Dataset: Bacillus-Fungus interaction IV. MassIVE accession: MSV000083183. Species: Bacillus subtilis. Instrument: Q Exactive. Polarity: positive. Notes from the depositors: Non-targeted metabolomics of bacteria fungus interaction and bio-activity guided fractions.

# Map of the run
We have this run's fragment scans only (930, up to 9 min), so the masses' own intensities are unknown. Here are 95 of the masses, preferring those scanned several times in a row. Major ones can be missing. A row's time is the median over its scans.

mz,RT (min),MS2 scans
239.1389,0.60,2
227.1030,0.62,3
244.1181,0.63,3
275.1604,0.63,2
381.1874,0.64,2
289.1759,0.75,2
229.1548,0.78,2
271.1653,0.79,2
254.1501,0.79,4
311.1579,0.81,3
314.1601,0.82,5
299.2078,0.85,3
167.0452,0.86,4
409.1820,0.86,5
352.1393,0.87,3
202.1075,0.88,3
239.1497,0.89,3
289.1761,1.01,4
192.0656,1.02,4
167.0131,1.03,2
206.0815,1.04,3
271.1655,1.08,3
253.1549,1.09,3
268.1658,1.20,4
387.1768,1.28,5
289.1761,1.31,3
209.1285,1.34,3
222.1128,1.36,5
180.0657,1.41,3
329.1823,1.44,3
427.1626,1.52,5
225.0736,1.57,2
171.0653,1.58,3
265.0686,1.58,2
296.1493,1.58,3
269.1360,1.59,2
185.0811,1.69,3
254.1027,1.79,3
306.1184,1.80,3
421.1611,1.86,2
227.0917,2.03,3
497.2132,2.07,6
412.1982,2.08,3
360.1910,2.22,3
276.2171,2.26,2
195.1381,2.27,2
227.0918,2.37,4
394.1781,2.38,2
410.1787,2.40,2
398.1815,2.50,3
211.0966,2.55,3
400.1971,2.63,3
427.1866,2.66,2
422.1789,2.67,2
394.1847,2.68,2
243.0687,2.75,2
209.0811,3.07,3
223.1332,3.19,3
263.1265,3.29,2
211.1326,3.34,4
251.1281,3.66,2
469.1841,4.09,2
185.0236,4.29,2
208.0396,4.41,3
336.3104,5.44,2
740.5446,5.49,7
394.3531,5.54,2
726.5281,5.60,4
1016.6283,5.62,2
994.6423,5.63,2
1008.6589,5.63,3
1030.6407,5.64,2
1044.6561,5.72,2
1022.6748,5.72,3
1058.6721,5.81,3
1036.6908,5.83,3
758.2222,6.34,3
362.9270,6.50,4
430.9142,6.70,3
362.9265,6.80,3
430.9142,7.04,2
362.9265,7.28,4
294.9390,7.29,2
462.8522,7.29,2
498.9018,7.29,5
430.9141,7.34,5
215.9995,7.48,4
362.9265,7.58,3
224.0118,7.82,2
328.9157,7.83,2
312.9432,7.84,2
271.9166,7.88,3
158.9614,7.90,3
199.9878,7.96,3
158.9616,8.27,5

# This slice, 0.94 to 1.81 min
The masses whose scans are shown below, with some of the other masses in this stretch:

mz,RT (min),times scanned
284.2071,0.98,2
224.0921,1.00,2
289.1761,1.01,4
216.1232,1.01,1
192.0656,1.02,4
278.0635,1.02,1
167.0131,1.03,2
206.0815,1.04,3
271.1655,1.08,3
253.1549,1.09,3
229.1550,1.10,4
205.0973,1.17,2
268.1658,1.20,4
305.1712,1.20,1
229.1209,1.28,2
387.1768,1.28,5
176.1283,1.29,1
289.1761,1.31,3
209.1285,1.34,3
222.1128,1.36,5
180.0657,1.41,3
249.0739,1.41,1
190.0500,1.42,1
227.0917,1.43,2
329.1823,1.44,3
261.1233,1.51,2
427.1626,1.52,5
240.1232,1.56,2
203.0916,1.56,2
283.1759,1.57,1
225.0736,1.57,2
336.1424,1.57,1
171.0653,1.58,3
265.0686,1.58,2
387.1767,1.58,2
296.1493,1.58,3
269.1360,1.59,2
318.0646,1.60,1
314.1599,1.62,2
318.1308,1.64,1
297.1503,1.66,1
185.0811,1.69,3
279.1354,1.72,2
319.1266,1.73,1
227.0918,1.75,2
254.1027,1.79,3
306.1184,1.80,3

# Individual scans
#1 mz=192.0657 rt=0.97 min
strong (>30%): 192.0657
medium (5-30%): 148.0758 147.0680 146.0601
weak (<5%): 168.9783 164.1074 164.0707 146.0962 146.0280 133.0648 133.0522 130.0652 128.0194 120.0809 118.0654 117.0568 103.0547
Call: Ion C10H10NO3+, likely [M+H]+ of C10H9NO3; structure open.

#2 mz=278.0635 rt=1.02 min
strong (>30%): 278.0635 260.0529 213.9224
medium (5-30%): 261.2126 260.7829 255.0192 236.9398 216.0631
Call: Ion C11H13NNaO6+, likely [M+Na]+ of C11H13NO6; structure open.

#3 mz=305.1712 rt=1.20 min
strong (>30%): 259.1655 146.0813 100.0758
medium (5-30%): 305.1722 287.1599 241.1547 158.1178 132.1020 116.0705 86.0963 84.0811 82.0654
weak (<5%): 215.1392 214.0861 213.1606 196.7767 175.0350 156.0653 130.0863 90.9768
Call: Level 3: related to the [M+H]+ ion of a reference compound, CC(NC(C(=O)O)C(C)O)C(=O)O, with +C6H11NO (+113.0841 Da). Ion C13H25N2O6+, neutral C13H24N2O6. The formula is firmer than the structure.

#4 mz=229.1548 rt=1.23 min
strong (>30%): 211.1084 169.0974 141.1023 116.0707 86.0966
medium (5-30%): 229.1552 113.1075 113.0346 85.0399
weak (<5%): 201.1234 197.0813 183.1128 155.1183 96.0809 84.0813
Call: The ion is C11H21N2O3+.

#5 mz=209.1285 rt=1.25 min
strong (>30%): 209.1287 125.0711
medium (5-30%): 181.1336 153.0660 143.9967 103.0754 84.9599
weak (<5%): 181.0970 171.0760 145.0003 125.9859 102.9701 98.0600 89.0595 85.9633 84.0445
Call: The ion is C11H17N2O2+.

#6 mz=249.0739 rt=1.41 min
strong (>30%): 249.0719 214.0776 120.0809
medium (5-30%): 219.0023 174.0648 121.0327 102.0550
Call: Low-mass fragments fit 102.0550 C4H8NO2+. Formula: undetermined. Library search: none.

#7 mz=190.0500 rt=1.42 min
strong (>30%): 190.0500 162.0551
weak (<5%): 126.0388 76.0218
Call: Ion C10H8NO3+, likely [M+H]+ of C10H7NO3; structure open. Likely class: Quinolines and derivatives.

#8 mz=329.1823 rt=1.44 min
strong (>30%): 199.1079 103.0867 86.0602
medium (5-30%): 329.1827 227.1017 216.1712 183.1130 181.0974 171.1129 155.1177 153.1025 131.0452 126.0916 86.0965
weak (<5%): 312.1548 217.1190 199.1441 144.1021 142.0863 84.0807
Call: Ion C14H25N4O5+, likely [M+H]+ of C14H24N4O5; structure open.

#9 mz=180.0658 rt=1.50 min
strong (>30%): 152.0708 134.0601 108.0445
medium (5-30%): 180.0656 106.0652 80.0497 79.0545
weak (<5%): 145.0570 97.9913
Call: The ion is C9H10NO3+.
Possible structures (probability):
- 2-[2-formyl-5-(hydroxymethyl)pyrrol-1-yl]propanoic acid, CC(C(=O)O)n1c(C=O)ccc1CO as [M+H-H2O]+ (in silico) (0.17)
- CC1C(=O)OCc2ccc(C=O)n21 as [M+H]+ (0.04)
- not listed (0.79)

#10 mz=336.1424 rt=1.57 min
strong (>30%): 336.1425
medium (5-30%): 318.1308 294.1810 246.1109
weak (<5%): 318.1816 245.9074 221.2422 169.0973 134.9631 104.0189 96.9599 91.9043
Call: Precursor loses H2O to 318.1308. Ion formula probably C15H23NNaO6+.

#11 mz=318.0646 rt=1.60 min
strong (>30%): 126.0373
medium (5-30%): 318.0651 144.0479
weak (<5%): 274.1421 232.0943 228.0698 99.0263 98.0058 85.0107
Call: Level 4: C12H15NO7S | [M+H]+.

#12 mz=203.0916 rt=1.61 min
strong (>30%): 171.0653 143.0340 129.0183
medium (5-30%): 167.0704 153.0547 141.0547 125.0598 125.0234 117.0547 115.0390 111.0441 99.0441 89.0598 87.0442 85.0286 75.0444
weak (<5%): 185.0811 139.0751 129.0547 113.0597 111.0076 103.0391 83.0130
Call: The ion is C9H15O5+.

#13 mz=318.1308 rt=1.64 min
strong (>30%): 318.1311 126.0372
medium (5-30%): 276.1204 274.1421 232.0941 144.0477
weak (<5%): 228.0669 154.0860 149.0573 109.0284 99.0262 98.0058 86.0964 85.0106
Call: The ion is C15H21NNaO5+. This ion alone may not settle the call. Some main peaks are unassigned, so the spectrum may be mixed.

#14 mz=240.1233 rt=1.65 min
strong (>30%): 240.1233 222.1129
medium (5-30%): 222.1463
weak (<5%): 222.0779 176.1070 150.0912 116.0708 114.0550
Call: Ion C12H18NO4+, likely [M+H]+ of C12H17NO4; structure open. Likely class: Carboxylic acids and derivatives.
Possible structures for C12H17NO4 [M+H]+ (probability):
- CC(NC(Cc1ccccc1)C(=O)O)C(O)O (0.05)
- 3-(4-hydroxyphenyl)-2-(2-hydroxypropylamino)propanoic acid, CC(O)CNC(Cc1ccc(O)cc1)C(=O)O (0.05)
- not listed (0.90)

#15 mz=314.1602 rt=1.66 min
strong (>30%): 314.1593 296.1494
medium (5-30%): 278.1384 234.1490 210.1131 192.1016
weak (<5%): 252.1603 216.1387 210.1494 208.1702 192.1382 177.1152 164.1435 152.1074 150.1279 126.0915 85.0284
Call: Ion C15H24NO6+, likely [M+H]+ of C15H23NO6; structure open.

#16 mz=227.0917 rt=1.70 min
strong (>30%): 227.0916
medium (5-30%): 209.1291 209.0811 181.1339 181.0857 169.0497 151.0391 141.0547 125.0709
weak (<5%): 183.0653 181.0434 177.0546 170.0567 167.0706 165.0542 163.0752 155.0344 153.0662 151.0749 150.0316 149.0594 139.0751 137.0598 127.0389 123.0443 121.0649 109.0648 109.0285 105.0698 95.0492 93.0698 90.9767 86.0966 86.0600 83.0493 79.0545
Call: Precursor loses H2O to 209.0811, CH2O2 to 181.0857, C2H4O2 to 167.0706, C5H8O4 to 95.0492. Low-mass fragments fit 153.0662 C7H9N2O2+, 141.0547 C7H9O3+, 127.0389 C6H7O3+, 125.0709 C6H9N2O+, 123.0443 C7H7O2+. Formula: undetermined. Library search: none.

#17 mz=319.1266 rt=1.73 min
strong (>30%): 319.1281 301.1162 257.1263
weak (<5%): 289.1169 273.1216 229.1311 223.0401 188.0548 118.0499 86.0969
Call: Ion C14H20N2NaO5+, likely [M+Na]+ of C14H20N2O5; structure open.

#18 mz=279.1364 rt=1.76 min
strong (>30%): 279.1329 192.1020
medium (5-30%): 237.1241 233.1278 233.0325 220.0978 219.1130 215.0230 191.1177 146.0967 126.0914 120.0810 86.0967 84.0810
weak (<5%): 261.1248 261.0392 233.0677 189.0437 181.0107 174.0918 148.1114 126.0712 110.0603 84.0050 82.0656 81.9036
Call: Low-mass fragments fit 146.0967 C10H12N+, 126.0914 C7H12NO+, 120.0810 C8H10N+, 86.0967 C5H12N+, 84.0810 C5H10N+. Formula: undetermined. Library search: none.

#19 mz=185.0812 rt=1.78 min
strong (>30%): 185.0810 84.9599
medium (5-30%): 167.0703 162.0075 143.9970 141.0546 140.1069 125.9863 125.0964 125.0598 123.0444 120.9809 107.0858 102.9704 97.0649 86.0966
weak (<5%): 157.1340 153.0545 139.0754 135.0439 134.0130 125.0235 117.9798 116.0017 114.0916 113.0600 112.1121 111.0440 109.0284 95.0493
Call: Precursor loses H2O to 167.0703, C2H4O2 to 125.0598. Ion formula probably C9H13O4+. Some main peaks are unassigned, so the spectrum may be mixed.

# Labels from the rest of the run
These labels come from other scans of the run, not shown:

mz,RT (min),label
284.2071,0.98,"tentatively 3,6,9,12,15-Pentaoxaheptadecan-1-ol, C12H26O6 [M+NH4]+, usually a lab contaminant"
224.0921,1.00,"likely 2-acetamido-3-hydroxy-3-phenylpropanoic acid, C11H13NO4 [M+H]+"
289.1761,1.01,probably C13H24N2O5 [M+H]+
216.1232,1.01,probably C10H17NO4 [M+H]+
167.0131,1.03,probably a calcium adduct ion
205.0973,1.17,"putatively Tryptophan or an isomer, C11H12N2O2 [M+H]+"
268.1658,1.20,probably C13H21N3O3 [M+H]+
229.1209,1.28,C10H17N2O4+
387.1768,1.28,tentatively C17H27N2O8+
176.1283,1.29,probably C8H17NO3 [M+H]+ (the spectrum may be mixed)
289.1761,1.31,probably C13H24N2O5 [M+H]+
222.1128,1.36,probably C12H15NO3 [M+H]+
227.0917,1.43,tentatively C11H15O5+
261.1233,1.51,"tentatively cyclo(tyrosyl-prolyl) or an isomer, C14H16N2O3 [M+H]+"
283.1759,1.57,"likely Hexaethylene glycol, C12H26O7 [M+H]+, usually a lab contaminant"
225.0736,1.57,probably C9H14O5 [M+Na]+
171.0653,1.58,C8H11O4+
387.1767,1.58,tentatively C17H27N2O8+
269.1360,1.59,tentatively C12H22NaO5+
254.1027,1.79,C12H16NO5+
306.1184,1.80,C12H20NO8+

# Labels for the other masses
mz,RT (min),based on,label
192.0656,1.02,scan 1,probably C10H9NO3 [M+H]+
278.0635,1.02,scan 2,probably C11H13NO6 [M+Na]+
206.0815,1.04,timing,probably [M+H-H2O]+ of the molecule that gives 224.0921 (likely 2-acetamido-3-hydroxy-3-phenylpropanoic acid)
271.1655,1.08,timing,probably [M+H-H2O]+ of the molecule that gives 289.1761 (C13H24N2O5)
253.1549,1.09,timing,probably [M+H-2H2O]+ of the molecule that gives 289.1761 (C13H24N2O5)
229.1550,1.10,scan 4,C11H21N2O3+
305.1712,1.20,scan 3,probably C13H24N2O6 [M+H]+
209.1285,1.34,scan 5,C11H17N2O2+
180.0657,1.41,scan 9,C9H10NO3+
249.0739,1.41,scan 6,not assigned
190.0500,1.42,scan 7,probably C10H7NO3 [M+H]+
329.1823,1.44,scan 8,probably C14H24N4O5 [M+H]+
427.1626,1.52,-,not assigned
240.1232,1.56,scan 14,probably C12H17NO4 [M+H]+
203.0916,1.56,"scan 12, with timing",probably [M+H]+ of the molecule that gives 225.0736 (C9H14O5)
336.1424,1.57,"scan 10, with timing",probably [M+Na]+ of the molecule that gives 314.1599 (C15H23NO6)
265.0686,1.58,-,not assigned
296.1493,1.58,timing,probably [M+H-H2O]+ of the molecule that gives 314.1599 (C15H23NO6)
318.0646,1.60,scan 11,probably C12H15NO7S [M+H]+
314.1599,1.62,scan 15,probably C15H23NO6 [M+H]+
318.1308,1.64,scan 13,probably C15H21NNaO5+ (the spectrum may be mixed)
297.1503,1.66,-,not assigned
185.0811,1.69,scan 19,tentatively C9H13O4+ (the spectrum may be mixed)
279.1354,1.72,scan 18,not assigned
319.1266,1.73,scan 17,probably C14H20N2O5 [M+Na]+
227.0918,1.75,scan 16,not assigned

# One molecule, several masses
- At 1.00 min, 2 masses probably come from one molecule, likely 2-acetamido-3-hydroxy-3-phenylpropanoic acid (C11H13NO4): 224.0921 [M+H]+ and 206.0815 [M+H-H2O]+.
- At 1.01 min, 3 masses probably come from one molecule, C13H24N2O5: 289.1761 [M+H]+, 271.1655 [M+H-H2O]+ and 253.1549 [M+H-2H2O]+.
- At 1.57 min, 2 masses probably come from one molecule, C9H14O5: 225.0736 [M+Na]+ and 203.0916 [M+H]+.
- At 1.62 min, 3 masses probably come from one molecule, C15H23NO6: 314.1599 [M+H]+, 336.1424 [M+Na]+ and 296.1493 [M+H-H2O]+.